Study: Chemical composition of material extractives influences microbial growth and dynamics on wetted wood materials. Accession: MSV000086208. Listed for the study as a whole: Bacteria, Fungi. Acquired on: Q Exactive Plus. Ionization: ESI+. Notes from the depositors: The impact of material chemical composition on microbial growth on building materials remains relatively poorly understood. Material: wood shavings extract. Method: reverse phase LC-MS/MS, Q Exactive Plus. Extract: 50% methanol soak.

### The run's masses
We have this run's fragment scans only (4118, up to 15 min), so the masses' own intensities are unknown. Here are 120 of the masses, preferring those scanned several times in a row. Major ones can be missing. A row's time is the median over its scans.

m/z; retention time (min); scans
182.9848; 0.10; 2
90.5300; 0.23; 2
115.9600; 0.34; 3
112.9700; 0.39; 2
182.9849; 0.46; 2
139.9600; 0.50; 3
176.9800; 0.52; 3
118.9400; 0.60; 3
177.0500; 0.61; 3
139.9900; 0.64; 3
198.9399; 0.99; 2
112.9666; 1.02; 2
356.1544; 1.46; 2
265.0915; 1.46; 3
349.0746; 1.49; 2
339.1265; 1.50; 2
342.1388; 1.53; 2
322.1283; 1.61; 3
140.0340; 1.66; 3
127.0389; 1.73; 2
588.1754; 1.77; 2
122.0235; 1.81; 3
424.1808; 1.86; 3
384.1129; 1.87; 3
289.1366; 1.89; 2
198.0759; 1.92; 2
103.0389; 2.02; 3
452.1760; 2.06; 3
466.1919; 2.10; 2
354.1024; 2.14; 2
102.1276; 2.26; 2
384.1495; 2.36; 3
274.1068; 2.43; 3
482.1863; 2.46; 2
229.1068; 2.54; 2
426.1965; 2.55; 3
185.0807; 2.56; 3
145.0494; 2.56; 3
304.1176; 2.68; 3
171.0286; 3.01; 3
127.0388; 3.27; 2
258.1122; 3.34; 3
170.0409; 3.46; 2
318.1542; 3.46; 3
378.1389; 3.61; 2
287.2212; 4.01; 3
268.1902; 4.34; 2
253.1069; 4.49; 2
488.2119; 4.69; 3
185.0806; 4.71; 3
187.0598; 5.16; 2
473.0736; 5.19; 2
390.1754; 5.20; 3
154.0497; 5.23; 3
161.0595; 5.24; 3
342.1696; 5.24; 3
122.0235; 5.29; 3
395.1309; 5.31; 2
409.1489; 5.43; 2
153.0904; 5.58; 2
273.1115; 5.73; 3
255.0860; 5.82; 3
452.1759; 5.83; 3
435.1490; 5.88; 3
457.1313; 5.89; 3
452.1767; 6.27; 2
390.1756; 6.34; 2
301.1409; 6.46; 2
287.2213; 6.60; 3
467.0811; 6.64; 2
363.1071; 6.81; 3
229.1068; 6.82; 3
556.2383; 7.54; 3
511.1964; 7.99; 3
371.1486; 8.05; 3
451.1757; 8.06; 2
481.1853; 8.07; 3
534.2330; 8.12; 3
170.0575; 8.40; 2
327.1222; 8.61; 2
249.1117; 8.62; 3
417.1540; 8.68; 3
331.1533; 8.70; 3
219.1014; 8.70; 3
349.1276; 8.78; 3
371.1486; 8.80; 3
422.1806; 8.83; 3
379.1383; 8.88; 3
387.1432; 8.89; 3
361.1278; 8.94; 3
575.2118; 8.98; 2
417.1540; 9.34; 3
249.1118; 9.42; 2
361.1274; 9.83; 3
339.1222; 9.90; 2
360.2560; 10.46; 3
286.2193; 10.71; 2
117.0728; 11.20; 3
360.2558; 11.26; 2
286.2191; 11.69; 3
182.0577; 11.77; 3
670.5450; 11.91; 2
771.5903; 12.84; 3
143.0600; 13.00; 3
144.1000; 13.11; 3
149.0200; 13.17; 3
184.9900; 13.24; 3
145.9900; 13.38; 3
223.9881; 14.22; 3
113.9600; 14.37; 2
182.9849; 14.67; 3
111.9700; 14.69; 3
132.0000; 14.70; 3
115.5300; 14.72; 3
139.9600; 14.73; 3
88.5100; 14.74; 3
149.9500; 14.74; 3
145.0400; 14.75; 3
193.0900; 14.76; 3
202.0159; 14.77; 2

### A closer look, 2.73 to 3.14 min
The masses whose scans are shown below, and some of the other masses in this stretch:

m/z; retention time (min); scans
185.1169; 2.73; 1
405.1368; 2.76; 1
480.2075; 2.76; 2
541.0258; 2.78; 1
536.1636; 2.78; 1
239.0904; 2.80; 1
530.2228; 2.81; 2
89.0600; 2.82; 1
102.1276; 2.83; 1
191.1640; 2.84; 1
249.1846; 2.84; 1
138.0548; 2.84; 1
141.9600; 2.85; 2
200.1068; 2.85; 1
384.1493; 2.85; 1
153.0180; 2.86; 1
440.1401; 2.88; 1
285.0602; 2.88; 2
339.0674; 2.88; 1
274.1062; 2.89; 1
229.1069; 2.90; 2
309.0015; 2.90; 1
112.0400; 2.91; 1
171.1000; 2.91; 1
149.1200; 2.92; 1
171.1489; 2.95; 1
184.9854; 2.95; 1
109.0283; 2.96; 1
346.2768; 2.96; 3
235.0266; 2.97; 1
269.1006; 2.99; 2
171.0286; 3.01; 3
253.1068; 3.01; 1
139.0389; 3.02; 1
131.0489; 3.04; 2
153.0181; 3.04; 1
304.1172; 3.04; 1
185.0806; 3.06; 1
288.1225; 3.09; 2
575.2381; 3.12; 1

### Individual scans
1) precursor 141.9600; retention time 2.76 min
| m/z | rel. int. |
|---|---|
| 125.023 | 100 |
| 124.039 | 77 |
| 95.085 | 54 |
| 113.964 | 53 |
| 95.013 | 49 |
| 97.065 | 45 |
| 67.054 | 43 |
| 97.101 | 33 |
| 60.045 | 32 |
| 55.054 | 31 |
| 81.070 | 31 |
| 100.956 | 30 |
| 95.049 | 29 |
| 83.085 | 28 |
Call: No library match. No confident formula.

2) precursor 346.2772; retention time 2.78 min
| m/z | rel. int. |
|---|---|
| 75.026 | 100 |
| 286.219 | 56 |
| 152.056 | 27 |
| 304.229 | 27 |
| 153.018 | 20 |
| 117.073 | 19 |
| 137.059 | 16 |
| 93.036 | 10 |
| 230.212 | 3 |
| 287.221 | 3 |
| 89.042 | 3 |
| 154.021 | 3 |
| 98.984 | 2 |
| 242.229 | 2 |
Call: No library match. Candidate ion formulas, none certain: C19H40NO2S+ 0.12.

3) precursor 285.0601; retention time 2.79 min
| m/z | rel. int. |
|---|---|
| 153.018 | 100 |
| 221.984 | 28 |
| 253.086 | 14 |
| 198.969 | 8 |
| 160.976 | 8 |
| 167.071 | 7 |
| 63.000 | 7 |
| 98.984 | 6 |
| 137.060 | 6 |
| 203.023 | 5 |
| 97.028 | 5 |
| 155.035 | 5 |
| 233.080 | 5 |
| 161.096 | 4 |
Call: Ion formula probably C12H13O8+.
Peaks:
  167.071 = C9H11O3+
  155.035 = C7H7O4+
  153.018 = C7H5O4+
  137.060 = C8H9O2+
  97.028 = C5H5O2+

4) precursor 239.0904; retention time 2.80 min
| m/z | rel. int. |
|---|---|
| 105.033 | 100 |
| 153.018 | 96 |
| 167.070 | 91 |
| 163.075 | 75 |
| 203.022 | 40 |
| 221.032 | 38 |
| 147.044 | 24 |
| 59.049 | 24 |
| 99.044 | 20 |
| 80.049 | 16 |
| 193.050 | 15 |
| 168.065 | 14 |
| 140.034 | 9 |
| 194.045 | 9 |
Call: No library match. Candidate ion formulas, none certain: C12H15O5+ 0.72. The first would be C12H14O5 as [M+H]+. Under C12H15O5+: fragment formulas: 193.050 C10H9O4+, 167.070 C9H11O3+, 163.075 C10H11O2+, 153.018 C7H5O4+, 147.044 C9H7O2+, 105.033 C7H5O+, 99.044 C5H7O2+, 59.049 C3H7O+. Precursor loses C2H6O to 193.050.

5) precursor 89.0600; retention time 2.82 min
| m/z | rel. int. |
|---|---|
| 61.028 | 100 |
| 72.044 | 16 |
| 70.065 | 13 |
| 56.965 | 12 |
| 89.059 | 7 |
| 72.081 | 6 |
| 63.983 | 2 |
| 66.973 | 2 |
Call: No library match. No confident formula. Precursor loses C2H4 to 61.028. Low-mass fragments fit 61.028 C2H5O2+.

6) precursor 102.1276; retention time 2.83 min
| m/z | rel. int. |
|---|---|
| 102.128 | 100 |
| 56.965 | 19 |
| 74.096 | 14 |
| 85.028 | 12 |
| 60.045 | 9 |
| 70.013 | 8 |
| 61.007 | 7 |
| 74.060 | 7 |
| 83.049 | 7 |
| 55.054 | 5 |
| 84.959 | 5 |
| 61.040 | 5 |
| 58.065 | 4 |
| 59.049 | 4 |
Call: The ion is C6H16N+.

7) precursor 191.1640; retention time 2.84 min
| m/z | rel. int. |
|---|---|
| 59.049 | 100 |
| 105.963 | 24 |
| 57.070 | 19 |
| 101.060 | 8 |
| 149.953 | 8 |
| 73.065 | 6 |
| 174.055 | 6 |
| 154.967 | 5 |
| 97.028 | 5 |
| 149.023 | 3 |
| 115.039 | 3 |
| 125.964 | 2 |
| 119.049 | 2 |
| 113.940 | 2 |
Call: Ion C10H23O3+, likely [M+H]+ of C10H22O3; structure open.
Peaks:
  101.060 = C5H9O2+
  73.065 = C4H9O+
  59.049 = C3H7O+
  57.070 = C4H9+
Possible structures for C10H22O3 [M+H]+ (probability):
  1-(1-butoxypropan-2-yloxy)propan-2-ol, CCCCOCC(C)OCC(C)O 18%
  2-(2-butoxypropoxy)propan-1-ol, CCCCOC(C)COC(C)CO 5%
  none of these 77%

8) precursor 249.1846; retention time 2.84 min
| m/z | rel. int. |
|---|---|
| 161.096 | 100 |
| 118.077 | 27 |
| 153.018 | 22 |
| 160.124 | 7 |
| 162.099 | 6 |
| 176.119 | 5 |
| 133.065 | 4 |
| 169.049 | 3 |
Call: Ion C16H25O2+, likely [M+H]+ of C16H24O2; structure open.
Peaks:
  161.096 = C11H13O+ (C5H12O lost)
  133.065 = C9H9O+
  118.077 = C9H10+•

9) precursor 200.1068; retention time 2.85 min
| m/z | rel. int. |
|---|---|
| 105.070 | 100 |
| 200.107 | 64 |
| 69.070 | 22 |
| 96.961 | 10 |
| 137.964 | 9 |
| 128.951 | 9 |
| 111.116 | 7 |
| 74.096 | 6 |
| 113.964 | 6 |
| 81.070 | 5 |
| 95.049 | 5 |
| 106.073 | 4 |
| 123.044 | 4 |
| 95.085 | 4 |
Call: Ion formula probably C13H14NO+.
Peaks:
  200.107 = precursor
  105.070 = C8H9+ (C5H5NO lost)
  95.049 = C6H7O+
  81.070 = C6H9+
  69.070 = C5H9+

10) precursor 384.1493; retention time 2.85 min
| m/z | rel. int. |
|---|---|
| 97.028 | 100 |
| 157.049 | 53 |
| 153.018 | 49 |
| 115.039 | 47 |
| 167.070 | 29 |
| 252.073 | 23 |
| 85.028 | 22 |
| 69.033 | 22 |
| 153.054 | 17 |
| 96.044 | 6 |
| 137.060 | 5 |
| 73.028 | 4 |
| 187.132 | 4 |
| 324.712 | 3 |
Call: Ion C14H26NO11+, likely [M+NH4]+ of C14H22O11; structure open.
Peaks:
  167.070 = C9H11O3+
  157.049 = C7H9O4+
  153.054 = C8H9O3+
  153.018 = C7H5O4+
  137.060 = C8H9O2+
  115.039 = C5H7O3+
  97.028 = C5H5O2+
  85.028 = C4H5O2+
  73.028 = C3H5O2+
  69.033 = C4H5O+

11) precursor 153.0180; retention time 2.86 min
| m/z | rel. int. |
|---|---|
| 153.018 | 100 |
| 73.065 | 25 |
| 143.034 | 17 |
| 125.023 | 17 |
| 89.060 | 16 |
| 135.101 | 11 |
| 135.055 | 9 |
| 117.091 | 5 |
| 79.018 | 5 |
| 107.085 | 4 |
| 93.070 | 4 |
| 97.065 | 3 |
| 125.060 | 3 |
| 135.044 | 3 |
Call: Ion formula probably C7H5O4+.

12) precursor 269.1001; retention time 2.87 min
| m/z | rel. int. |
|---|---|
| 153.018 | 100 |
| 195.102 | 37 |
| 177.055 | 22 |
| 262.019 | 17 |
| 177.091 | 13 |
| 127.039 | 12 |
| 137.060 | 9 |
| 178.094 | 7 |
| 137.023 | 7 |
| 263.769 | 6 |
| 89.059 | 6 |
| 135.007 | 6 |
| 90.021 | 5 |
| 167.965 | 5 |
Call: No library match. No confident formula. Low-mass fragments fit 127.039 C6H7O3+, 89.059 C4H9O2+.

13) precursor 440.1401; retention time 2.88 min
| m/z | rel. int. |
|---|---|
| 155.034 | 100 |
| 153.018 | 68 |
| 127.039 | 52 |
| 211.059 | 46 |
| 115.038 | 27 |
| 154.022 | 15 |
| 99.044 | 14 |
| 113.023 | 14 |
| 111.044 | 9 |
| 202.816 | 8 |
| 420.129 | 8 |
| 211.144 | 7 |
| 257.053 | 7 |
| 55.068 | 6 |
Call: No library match. No confident formula. Low-mass fragments fit 127.039 C6H7O3+, 115.038 C5H7O3+, 113.023 C5H5O3+, 111.044 C6H7O2+, 99.044 C5H7O2+.

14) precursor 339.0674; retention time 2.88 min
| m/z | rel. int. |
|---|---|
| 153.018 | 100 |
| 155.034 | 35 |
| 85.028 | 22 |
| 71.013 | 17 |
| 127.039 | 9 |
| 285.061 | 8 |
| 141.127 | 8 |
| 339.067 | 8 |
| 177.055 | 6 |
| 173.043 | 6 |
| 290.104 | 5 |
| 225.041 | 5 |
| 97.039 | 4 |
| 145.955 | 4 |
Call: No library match. Candidate ion formulas, none certain: C13H16NaO9+ 0.17. Low-mass fragments fit 155.034 C7H7O4+, 127.039 C6H7O3+, 85.028 C4H5O2+, 71.013 C3H3O2+.

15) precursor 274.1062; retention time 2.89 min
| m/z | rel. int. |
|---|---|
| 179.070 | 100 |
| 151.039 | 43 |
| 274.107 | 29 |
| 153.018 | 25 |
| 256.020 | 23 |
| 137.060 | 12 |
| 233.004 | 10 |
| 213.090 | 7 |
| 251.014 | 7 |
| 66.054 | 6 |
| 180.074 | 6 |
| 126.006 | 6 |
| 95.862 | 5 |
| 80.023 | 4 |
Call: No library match. Candidate ion formulas, none certain: C15H16NO4+ 0.55. The first would be C15H15NO4 as [M+H]+. Under C15H16NO4+: peaks explained: 213.090 C14H13O2+, 179.070 C10H11O3+, 153.018 C7H5O4+, 151.039 C8H7O3+, 137.060 C8H9O2+.

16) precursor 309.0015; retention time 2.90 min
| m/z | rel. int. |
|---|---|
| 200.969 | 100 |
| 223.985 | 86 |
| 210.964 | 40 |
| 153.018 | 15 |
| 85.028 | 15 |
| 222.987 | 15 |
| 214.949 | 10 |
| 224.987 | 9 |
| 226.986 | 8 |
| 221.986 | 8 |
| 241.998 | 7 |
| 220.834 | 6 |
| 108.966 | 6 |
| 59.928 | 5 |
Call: Reads as inorganic or metal-containing ion.

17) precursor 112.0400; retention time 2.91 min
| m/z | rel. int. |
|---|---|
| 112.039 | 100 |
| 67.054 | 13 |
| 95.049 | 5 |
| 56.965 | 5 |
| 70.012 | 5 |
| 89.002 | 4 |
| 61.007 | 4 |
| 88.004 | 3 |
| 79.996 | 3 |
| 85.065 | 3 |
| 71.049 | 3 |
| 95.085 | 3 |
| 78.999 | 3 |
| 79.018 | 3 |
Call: Ion C5H6NO2+, likely [M+H]+ of C5H5NO2; structure open.

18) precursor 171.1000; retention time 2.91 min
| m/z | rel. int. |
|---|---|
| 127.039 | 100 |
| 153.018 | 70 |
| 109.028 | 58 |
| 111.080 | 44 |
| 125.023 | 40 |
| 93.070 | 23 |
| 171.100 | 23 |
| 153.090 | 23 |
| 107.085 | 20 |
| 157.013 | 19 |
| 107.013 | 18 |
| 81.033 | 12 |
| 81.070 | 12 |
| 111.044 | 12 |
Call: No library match. No confident formula. Precursor loses H2O to 153.090. Low-mass fragments fit 127.039 C6H7O3+, 111.080 C7H11O+, 111.044 C6H7O2+, 107.085 C8H11+, 93.070 C7H9+, 81.070 C6H9+, 81.033 C5H5O+.

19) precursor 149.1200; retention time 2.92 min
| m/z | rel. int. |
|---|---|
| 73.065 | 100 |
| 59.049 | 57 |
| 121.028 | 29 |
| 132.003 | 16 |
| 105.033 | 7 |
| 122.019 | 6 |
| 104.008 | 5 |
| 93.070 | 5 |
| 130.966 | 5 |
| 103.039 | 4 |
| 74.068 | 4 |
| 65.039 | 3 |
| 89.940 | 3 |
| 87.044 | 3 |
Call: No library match. No confident formula. Low-mass fragments fit 93.070 C7H9+.

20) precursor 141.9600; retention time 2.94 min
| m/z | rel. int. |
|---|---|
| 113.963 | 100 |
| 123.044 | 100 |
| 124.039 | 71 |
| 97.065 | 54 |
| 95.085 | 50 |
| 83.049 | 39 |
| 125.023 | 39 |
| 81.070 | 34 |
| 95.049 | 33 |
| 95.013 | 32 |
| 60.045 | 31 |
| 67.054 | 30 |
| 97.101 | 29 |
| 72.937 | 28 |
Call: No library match. No confident formula.

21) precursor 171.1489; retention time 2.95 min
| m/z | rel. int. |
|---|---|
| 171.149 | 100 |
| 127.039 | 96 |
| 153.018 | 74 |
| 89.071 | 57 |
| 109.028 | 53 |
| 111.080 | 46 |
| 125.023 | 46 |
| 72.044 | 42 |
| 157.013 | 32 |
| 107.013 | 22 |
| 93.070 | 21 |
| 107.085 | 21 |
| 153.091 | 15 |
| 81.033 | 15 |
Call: Ion C9H19N2O+, likely [M+H]+ of C9H18N2O; structure open.

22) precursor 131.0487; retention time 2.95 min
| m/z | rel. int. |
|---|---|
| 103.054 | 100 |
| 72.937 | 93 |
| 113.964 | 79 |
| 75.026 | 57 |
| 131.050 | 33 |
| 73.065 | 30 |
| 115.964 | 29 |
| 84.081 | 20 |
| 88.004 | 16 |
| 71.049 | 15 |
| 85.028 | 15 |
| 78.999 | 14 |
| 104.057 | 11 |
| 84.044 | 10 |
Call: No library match. No confident formula. Precursor loses CO to 103.054. Low-mass fragments fit 103.054 C8H7+, 84.081 C5H10N+.

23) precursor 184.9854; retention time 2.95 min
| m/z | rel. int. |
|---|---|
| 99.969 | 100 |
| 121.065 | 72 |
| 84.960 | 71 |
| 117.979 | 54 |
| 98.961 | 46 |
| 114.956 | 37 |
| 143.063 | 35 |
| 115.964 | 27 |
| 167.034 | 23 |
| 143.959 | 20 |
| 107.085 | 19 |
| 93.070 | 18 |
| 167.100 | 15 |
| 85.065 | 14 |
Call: Reads as inorganic or metal-containing ion.

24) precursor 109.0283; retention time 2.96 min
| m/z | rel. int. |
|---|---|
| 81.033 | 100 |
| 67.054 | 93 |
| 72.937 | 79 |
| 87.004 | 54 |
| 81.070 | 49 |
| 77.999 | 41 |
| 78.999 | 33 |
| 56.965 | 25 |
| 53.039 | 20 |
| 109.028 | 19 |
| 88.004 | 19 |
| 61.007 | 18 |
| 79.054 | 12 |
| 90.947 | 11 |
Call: The ion is C6H5O2+. May be an in-source fragment. Some main peaks are unassigned, so the spectrum may be mixed.

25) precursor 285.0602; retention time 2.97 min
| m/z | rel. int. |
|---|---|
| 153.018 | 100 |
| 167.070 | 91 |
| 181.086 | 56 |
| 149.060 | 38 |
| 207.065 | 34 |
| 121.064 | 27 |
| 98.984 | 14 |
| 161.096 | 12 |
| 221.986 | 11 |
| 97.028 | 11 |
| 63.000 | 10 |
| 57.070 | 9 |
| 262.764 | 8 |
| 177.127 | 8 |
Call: Ion formula probably C12H13O8+.
Peaks:
  207.065 = C11H11O4+ (CH2O4 lost)
  167.070 = C9H11O3+
  153.018 = C7H5O4+
  149.060 = C9H9O2+
  121.064 = C8H9O+
  97.028 = C5H5O2+
  57.070 = C4H9+

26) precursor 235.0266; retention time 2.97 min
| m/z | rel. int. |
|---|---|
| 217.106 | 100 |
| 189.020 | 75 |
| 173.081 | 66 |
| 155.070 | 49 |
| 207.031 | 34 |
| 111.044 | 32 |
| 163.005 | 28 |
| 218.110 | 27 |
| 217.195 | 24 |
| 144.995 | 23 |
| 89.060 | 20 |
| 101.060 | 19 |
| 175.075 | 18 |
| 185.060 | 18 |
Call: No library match. No confident formula. Precursor loses CO to 207.031, CH2O2 to 189.020, SO3 to 155.070. Low-mass fragments fit 155.070 C8H11O3+, 111.044 C6H7O2+, 101.060 C5H9O2+, 89.060 C4H9O2+.

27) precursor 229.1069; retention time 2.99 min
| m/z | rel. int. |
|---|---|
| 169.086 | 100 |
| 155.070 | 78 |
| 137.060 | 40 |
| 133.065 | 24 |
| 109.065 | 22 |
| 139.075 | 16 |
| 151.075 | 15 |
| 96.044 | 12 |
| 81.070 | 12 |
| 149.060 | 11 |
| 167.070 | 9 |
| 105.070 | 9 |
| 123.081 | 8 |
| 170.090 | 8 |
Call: Ion C11H17O5+, likely [M+H]+ of C11H16O5; structure open.
Peaks:
  169.086 = C9H13O3+ (C2H4O2 lost)
  167.070 = C9H11O3+ (C2H6O2 lost)
  155.070 = C8H11O3+ (C3H6O2 lost)
  151.075 = C9H11O2+ (C2H6O3 lost)
  149.060 = C9H9O2+
  139.075 = C8H11O2+ (C3H6O3 lost)
  137.060 = C8H9O2+ (C3H8O3 lost)
  133.065 = C9H9O+
  123.081 = C8H11O+
  109.065 = C7H9O+
  105.070 = C8H9+
  81.070 = C6H9+

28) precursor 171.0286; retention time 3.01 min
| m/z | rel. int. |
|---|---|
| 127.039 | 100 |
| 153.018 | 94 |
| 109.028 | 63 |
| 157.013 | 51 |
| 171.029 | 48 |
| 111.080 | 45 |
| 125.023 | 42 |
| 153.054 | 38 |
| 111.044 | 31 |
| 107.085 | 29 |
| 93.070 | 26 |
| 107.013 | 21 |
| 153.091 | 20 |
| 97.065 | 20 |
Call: [M+H]+ of C7H6O5; a weak lead is Gallic acid, O=C(O)c1cc(O)c(O)c(O)c1 or something close to it.
Peaks:
  171.029 = precursor
  157.013 = C6H5O5+ (CH2 lost)
  153.018 = C7H5O4+ (H2O lost)
  127.039 = C6H7O3+ (CO2 lost)
  125.023 = C6H5O3+ (CH2O2 lost)
  109.028 = C6H5O2+ (CH2O3 lost)
Possible structures for C7H6O5 [M+H]+ (probability):
  Gallic acid, O=C(O)c1cc(O)c(O)c(O)c1 36%
  7-oxabicyclo[4.2.0]octa-1(6),2,4-triene-4,5,8,8-tetrol, Oc1ccc2c(c1O)OC2(O)O 4%
  none of these 60%

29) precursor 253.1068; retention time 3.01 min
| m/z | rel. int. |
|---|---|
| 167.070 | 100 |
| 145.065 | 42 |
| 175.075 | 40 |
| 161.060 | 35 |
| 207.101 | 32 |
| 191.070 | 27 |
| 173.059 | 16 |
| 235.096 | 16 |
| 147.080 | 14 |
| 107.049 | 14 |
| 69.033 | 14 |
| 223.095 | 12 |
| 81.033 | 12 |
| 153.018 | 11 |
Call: Ion C13H17O5+, likely [M+H]+ of C13H16O5; structure open.
Peaks:
  235.096 = C13H15O4+ (H2O lost)
  207.101 = C12H15O3+ (CH2O2 lost)
  191.070 = C11H11O3+ (C2H6O2 lost)
  175.075 = C11H11O2+ (C2H6O3 lost)
  173.059 = C11H9O2+
  167.070 = C9H11O3+ (C4H6O2 lost)
  161.060 = C10H9O2+ (C3H8O3 lost)
  153.018 = C7H5O4+
  147.080 = C10H11O+
  145.065 = C10H9O+
  107.049 = C7H7O+
  81.033 = C5H5O+
  69.033 = C4H5O+

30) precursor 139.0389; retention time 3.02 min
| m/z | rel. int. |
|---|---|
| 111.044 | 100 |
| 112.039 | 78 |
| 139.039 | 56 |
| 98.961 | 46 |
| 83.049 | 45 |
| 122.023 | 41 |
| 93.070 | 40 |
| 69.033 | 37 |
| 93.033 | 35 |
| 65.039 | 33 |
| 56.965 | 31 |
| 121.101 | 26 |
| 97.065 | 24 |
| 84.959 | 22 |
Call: Ion C7H7O3+, likely [M+H]+ of C7H6O3; structure open.

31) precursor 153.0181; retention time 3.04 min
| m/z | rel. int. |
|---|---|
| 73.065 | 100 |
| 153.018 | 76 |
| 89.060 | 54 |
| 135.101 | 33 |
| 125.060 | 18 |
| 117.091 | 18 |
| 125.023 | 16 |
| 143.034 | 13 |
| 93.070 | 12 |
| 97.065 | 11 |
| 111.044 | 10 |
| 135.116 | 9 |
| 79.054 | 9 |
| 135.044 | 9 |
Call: Ion formula probably C7H5O4+. Some main peaks are unassigned, so the spectrum may be mixed.

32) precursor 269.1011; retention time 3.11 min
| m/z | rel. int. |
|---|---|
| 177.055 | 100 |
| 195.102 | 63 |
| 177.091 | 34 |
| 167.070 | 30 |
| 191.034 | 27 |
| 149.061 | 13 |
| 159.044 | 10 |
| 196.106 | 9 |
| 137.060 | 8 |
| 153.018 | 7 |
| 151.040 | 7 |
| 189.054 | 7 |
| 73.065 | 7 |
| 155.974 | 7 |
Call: Ion C13H17O6+, likely [M+H]+ of C13H16O6; structure open.
Peaks:
  195.102 = C11H15O3+ (C2H2O3 lost)
  191.034 = C10H7O4+
  189.054 = C11H9O3+
  177.091 = C11H13O2+ (C2H4O4 lost)
  177.055 = C10H9O3+ (C3H8O3 lost)
  167.070 = C9H11O3+
  159.044 = C10H7O2+
  153.018 = C7H5O4+
  151.040 = C8H7O3+
  137.060 = C8H9O2+
  73.065 = C4H9O+
Possible structures for C13H16O6 [M+H]+ (probability):
  genipin 10-acetate, COC(=O)C1=COC(O)C2C(COC(C)=O)=CCC12 7%
  COC(=O)C1=COC(OC(C)=O)C2C(C=O)CCC12 7%
  none of these 86%

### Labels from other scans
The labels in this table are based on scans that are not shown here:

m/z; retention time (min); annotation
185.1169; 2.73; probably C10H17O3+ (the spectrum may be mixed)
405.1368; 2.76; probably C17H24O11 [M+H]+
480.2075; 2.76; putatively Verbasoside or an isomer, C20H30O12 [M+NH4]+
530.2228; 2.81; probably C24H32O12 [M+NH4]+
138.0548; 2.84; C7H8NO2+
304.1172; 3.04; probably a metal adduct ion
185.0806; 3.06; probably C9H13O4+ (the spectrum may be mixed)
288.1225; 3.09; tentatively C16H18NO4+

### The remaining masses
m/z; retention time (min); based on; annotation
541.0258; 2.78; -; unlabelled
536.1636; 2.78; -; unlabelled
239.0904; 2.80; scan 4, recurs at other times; unlabelled (perhaps background, or a peak's tail)
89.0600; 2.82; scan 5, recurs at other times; unlabelled (perhaps background, or a peak's tail)
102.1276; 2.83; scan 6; probably C6H16N+
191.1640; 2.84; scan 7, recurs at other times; probably C10H22O3 [M+H]+ (perhaps background, or a peak's tail)
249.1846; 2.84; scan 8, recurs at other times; probably C16H24O2 [M+H]+ (perhaps background, or a peak's tail)
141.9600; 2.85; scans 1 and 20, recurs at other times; unlabelled (perhaps background, or a peak's tail)
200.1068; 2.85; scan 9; tentatively C13H14NO+
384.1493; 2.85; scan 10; probably C14H22O11 [M+NH4]+
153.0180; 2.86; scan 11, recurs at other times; tentatively C7H5O4+ (perhaps background, or a peak's tail)
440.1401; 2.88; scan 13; unlabelled
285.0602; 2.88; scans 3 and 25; tentatively C12H13O8+
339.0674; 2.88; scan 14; unlabelled
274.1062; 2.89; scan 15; unlabelled
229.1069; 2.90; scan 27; probably C11H16O5 [M+H]+
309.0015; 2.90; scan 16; probably an inorganic or metal-containing ion
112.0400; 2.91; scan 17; probably C5H5NO2 [M+H]+
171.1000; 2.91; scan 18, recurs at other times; unlabelled (perhaps background, or a peak's tail)
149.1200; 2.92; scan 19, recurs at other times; unlabelled (perhaps background, or a peak's tail)
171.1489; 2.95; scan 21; probably C9H18N2O [M+H]+
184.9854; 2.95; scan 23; probably an inorganic or metal-containing ion
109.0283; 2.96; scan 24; probably C6H5O2+ (the spectrum may be mixed)
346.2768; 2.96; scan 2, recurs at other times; unlabelled (perhaps background, or a peak's tail)
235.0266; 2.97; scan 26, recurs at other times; unlabelled (perhaps background, or a peak's tail)
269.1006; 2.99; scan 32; probably C13H16O6 [M+H]+
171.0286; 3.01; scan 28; tentatively Gallic acid or an isomer, C7H6O5 [M+H]+
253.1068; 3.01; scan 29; probably C13H16O5 [M+H]+
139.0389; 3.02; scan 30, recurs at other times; probably C7H6O3 [M+H]+ (perhaps background, or a peak's tail)
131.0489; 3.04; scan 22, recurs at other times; unlabelled (perhaps background, or a peak's tail)
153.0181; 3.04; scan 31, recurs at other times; tentatively C7H5O4+ (the spectrum may be mixed) (perhaps background, or a peak's tail)
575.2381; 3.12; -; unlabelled